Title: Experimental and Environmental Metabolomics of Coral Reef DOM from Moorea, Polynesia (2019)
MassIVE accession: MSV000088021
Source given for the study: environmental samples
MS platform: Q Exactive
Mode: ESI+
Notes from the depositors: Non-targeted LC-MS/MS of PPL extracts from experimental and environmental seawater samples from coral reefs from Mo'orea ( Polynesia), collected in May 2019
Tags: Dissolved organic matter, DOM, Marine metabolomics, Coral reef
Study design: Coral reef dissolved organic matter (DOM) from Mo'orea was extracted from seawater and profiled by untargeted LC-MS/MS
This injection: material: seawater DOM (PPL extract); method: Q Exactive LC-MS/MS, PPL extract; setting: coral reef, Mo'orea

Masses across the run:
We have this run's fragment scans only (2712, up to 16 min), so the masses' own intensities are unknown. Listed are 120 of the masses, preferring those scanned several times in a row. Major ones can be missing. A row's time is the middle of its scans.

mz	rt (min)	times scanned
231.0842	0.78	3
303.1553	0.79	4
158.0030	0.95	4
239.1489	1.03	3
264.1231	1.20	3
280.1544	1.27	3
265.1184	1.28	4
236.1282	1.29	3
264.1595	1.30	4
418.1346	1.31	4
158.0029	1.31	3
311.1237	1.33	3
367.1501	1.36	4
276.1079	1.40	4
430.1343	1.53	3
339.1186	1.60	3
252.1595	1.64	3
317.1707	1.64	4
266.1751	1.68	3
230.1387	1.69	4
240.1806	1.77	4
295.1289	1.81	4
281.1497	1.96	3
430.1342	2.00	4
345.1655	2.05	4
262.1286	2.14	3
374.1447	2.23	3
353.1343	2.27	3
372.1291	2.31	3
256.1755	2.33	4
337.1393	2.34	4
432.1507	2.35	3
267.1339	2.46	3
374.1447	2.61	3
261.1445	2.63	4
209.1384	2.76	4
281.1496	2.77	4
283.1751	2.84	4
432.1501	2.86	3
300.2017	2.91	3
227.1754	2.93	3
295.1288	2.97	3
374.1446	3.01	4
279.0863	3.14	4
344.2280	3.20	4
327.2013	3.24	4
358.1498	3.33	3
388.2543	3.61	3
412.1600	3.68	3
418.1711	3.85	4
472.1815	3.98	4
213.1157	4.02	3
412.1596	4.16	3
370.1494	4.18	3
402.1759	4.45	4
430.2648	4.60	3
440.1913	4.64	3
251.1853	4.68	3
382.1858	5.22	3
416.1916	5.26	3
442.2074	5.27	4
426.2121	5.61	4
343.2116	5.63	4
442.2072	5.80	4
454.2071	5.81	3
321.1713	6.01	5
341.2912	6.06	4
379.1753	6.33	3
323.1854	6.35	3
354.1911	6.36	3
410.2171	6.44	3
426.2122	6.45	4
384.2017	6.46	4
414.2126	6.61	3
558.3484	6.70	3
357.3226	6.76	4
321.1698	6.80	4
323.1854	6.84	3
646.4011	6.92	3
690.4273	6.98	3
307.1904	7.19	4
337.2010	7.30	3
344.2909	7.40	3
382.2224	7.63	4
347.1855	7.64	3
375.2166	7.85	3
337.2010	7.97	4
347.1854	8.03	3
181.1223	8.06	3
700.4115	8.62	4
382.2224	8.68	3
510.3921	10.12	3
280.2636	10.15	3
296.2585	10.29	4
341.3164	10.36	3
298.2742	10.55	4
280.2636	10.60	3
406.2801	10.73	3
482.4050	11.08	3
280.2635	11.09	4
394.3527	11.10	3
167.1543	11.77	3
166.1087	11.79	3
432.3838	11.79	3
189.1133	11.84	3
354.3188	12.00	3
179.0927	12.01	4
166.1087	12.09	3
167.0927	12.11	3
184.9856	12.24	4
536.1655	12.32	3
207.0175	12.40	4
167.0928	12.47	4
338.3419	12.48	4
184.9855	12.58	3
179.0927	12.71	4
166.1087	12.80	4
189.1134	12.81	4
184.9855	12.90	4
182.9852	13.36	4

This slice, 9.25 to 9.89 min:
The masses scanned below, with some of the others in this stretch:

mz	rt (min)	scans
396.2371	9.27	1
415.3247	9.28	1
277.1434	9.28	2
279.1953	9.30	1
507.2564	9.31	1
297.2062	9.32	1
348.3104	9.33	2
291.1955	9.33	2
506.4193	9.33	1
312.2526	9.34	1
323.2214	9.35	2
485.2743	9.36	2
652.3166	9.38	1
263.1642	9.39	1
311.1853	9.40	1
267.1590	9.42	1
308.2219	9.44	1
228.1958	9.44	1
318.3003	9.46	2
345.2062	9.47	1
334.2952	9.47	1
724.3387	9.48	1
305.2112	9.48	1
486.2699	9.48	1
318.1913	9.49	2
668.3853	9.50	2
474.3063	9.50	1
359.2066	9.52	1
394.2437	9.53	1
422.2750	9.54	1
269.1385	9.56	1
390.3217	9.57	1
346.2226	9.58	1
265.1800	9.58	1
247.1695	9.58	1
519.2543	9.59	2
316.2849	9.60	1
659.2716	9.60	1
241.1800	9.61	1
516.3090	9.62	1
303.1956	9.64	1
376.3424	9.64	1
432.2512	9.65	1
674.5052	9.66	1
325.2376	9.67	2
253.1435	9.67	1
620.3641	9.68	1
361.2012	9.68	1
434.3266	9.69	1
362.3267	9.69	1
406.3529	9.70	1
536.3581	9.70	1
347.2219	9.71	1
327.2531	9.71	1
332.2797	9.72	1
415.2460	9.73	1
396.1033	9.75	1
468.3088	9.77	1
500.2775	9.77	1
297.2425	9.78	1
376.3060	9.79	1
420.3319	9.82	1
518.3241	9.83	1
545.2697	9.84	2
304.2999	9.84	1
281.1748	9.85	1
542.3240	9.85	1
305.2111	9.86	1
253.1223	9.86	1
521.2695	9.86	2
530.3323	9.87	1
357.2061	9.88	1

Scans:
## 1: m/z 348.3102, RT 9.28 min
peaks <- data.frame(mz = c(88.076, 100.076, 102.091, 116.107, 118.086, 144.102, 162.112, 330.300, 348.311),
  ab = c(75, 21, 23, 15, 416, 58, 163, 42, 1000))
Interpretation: Ion C19H42NO4+, likely [M+H]+ of C19H41NO4; structure open.
Structure candidates for C19H41NO4 [M+H]+, most likely first: 1-[bis(2-hydroxyethyl)amino]-3-dodecoxypropan-2-ol, CCCCCCCCCCCCOCC(O)CN(CCO)CCO 47%; other 53%

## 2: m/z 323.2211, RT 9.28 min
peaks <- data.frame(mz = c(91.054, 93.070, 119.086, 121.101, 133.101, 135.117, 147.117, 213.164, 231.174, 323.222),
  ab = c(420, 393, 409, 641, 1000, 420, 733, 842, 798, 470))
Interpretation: Composition C19H31O4+; not identified further.

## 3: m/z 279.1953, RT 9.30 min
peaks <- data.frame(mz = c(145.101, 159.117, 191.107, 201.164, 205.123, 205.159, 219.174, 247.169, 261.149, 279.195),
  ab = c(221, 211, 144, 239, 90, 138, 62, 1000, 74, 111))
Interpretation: Composition C17H27O3+; not identified further.

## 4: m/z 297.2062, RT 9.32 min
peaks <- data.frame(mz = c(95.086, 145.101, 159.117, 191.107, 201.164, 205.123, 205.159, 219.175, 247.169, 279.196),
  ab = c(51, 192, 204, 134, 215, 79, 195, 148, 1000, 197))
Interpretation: Composition C17H29O4+; not identified further.

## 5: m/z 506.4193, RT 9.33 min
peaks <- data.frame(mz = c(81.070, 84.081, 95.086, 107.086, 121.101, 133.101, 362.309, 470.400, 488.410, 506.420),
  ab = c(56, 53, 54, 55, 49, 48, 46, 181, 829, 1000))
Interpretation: Composition C31H56NO4+; not identified further.

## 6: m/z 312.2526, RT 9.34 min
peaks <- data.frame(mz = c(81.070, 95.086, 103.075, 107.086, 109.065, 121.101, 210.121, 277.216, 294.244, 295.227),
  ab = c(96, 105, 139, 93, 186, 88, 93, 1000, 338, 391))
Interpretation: Composition C18H34NO3+; not identified further.

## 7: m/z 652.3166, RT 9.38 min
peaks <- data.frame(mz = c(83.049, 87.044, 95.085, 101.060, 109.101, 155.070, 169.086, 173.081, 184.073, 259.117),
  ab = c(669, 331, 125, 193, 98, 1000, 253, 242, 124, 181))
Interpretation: Ion C29H50NO15+, likely [M+NH4]+ of C29H46O15; structure open.

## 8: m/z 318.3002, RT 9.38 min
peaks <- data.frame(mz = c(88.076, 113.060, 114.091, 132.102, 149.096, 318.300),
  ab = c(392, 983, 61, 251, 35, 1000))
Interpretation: Best ion formula, uncertain: C18H40NO3+.

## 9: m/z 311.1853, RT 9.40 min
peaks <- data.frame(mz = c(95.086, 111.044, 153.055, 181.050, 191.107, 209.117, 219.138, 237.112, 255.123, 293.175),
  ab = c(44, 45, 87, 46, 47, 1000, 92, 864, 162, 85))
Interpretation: Best ion formula, uncertain: C17H27O5+.

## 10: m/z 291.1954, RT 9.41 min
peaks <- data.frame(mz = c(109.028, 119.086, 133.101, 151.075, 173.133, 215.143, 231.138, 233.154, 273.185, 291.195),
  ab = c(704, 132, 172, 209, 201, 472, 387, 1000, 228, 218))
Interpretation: Composition C18H27O3+; not identified further.

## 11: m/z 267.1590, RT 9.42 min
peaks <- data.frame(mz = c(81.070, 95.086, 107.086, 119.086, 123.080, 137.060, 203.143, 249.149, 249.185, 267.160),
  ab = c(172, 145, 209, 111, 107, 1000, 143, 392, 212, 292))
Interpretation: Composition C15H23O4+; not identified further.

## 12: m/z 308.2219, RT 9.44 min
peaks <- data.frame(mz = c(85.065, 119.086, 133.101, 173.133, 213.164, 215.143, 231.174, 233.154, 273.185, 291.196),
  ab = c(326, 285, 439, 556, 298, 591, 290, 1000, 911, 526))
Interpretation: Composition C18H30NO3+; not identified further.

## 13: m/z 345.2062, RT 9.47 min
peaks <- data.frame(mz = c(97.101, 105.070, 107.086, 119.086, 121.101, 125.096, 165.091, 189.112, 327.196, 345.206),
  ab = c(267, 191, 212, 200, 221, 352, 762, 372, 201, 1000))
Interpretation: Composition C21H29O4+; not identified further.

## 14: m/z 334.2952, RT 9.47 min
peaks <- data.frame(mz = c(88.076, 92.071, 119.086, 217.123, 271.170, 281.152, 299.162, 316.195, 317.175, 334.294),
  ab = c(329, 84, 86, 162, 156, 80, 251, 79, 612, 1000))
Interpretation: Composition C18H40NO4+; not identified further. Another ion of the same compound would help confirm this.

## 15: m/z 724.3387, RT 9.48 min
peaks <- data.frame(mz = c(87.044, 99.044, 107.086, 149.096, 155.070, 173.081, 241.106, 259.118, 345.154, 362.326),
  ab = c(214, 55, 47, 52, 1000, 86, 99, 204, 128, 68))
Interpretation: Ion C32H54NO17+, likely [M+NH4]+ of C32H50O17; structure open. Likely class: Carboxylic acids and derivatives.
Structure candidates for C32H50O17 [M+NH4]+, most likely first: CC(O)CC(=O)OC(C)CC(=O)OC(C)CC(=O)OC(C)CC(=O)OC(C)CC(=O)OC(C)CC(=O)OC(C)CC(=O)OC(C)CC(=O)O (in silico) 24%; other 76%

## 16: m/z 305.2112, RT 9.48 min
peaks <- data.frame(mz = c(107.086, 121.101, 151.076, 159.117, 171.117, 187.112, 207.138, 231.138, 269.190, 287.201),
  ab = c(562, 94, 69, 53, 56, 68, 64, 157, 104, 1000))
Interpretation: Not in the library, but it fragments like parthenolide (C=C1C(=O)OC2C1CCC(C)=CCCC1(C)OC21) offset by +56.0626 = +C4H8. Ion C19H29O3+, neutral C19H28O3. The scaffold is a hypothesis.

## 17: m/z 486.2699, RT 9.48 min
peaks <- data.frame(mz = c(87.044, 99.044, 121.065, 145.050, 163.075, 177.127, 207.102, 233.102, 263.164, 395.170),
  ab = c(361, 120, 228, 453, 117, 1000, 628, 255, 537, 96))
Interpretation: Ion C24H40NO9+, likely [M+NH4]+ of C24H36O9; structure open.

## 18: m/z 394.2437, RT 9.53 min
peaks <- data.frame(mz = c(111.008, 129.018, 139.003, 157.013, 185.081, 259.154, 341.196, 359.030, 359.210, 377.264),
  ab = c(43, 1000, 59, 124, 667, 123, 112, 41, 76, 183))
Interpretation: Ion C18H36NO8+, likely [M+NH4]+ of C18H32O8; structure open.

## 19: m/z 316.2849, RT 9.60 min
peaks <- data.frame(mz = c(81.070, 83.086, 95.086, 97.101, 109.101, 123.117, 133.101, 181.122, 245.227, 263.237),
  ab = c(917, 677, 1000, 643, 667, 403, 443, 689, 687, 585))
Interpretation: Composition C18H38NO3+; not identified further.

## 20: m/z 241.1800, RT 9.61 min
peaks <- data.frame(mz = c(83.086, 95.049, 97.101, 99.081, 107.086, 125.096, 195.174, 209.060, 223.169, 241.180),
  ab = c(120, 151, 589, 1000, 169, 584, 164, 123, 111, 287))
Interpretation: Composition C14H25O3+; not identified further.

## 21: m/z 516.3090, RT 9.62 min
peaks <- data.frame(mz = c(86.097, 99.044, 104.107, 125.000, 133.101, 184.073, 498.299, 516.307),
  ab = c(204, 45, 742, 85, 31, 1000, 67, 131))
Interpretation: lysophosphatidylcholine; LPC 18:4; C26H46NO7P; [M+H]+.

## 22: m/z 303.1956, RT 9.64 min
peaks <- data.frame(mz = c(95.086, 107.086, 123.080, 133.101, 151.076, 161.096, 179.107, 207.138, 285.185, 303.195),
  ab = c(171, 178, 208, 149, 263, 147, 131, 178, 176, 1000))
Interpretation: Composition C19H27O3+; not identified further.

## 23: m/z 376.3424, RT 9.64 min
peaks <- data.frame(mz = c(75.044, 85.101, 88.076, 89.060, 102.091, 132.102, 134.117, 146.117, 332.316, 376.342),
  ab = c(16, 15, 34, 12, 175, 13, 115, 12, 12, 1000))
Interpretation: Composition C21H46NO4+; not identified further.

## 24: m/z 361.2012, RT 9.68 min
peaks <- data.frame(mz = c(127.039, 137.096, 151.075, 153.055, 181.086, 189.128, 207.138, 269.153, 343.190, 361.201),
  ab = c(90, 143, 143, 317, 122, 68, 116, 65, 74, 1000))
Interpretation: Composition C21H29O5+; not identified further.

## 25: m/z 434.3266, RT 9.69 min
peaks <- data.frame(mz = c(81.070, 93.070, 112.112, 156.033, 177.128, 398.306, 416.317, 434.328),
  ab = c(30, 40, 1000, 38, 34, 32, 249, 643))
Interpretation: Composition C26H44NO4+; not identified further. Likely class: Steroids and steroid derivatives.

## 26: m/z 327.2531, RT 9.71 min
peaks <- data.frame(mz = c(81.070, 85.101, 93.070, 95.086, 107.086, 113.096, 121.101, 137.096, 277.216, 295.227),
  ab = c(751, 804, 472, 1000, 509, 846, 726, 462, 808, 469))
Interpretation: Ion C19H35O4+, likely [M+H]+ of C19H34O4; structure open.

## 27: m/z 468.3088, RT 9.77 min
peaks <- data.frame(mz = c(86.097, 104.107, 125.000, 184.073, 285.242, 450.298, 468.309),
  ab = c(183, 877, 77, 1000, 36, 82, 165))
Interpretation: Fragments are those of a lysophosphatidylcholine. Mass fits LPC 14:0, C22H46NO7P, as [M+H]+. The spectrum gives chain length, not branching or attachment site.

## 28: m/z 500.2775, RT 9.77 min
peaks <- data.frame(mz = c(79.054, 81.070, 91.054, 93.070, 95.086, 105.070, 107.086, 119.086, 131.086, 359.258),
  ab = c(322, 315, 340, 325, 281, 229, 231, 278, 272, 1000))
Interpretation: [M+H]+ of LPE 20:5, C25H42NO7P (rule-based lipid annotation).

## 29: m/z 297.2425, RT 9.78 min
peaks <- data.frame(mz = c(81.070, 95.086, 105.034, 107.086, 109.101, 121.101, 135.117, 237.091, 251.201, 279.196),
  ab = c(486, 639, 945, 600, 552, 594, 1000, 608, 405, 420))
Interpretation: Composition C18H33O3+; not identified further.

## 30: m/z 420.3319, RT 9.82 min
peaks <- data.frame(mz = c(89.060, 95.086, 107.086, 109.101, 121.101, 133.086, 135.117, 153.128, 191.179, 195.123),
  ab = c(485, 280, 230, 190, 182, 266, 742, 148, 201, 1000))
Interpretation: Ion C22H46NO6+, likely [M+NH4]+ of C22H42O6; structure open.

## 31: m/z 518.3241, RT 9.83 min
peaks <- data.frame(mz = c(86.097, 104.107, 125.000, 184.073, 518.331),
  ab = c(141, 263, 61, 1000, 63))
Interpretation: [M+H]+ of LPC 18:3, C26H48NO7P (rule-based lipid annotation).

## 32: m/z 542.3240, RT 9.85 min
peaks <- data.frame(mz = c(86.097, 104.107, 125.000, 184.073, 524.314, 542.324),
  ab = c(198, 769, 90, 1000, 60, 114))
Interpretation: [M+H]+ of LPC 20:5, C28H48NO7P (rule-based lipid annotation). The chain is known only by its carbons and double bonds.

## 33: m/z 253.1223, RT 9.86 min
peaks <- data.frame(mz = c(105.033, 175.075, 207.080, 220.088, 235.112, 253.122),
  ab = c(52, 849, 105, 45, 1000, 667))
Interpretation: Ion C17H17O2+, likely [M+H]+ of C17H16O2; structure open.

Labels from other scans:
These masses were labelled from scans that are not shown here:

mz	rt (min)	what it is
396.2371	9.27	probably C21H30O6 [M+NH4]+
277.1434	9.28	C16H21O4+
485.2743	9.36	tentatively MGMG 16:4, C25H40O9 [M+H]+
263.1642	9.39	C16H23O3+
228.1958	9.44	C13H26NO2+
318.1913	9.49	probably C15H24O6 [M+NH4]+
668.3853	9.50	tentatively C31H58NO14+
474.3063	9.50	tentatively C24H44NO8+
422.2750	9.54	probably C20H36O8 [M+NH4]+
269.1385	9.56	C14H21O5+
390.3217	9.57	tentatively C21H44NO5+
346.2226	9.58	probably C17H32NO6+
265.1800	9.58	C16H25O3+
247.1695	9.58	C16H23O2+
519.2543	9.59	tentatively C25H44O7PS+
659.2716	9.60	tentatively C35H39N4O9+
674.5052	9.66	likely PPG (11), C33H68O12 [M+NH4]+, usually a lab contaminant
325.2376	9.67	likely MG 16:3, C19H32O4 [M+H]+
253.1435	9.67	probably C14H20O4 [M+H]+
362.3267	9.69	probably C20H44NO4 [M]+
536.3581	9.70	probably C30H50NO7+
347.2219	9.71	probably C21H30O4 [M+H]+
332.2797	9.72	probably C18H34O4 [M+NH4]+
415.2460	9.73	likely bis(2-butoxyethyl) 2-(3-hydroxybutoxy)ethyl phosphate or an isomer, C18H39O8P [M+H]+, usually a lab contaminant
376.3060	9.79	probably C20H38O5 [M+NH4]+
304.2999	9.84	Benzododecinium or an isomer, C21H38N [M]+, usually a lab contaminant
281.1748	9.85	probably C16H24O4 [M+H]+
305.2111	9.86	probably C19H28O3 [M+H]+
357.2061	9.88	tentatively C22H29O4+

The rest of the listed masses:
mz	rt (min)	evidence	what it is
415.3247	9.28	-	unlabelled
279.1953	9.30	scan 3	C17H27O3+
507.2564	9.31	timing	probably [M+Na]+ of the molecule that gives 485.2743 (tentatively MGMG 16:4)
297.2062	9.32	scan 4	C17H29O4+
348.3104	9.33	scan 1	probably C19H41NO4 [M+H]+
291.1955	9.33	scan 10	C18H27O3+
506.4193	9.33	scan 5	C31H56NO4+
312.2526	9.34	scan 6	C18H34NO3+
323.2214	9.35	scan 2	C19H31O4+
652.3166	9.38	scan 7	probably C29H46O15 [M+NH4]+
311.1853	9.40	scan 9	tentatively C17H27O5+
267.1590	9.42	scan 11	C15H23O4+
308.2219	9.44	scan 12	C18H30NO3+
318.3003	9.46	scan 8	tentatively C18H40NO3+
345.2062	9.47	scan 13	C21H29O4+
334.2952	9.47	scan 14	probably C18H40NO4+
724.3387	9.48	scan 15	probably C32H50O17 [M+NH4]+
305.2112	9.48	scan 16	C19H29O3+
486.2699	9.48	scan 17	probably C24H36O9 [M+NH4]+
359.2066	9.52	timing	probably [M+H-H2O]+ of the molecule that gives 394.2437 (C18H32O8)
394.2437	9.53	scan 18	probably C18H32O8 [M+NH4]+
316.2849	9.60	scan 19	C18H38NO3+
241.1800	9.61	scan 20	C14H25O3+
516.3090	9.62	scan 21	LPC 18:4, C26H46NO7P [M+H]+
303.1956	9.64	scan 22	C19H27O3+
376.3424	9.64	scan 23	C21H46NO4+
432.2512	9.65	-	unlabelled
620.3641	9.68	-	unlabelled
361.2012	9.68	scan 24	C21H29O5+
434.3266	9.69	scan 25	C26H44NO4+
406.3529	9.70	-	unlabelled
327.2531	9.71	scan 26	probably C19H34O4 [M+H]+
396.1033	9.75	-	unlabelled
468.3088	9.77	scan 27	LPC 14:0, C22H46NO7P [M+H]+
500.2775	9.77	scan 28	LPE 20:5, C25H42NO7P [M+H]+
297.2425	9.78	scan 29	C18H33O3+
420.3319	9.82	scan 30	probably C22H42O6 [M+NH4]+
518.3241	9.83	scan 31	LPC 18:3, C26H48NO7P [M+H]+
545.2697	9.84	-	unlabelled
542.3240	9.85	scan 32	LPC 20:5, C28H48NO7P [M+H]+
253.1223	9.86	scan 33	probably C17H16O2 [M+H]+
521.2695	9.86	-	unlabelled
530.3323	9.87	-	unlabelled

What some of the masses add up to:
- At 9.36 min, 2 masses probably come from one molecule, tentatively MGMG 16:4 (C25H40O9): 485.2743 [M+H]+ and 507.2564 [M+Na]+.
- At 9.53 min, 2 masses probably come from one molecule, C18H32O8: 394.2437 [M+NH4]+ and 359.2066 [M+H-H2O]+.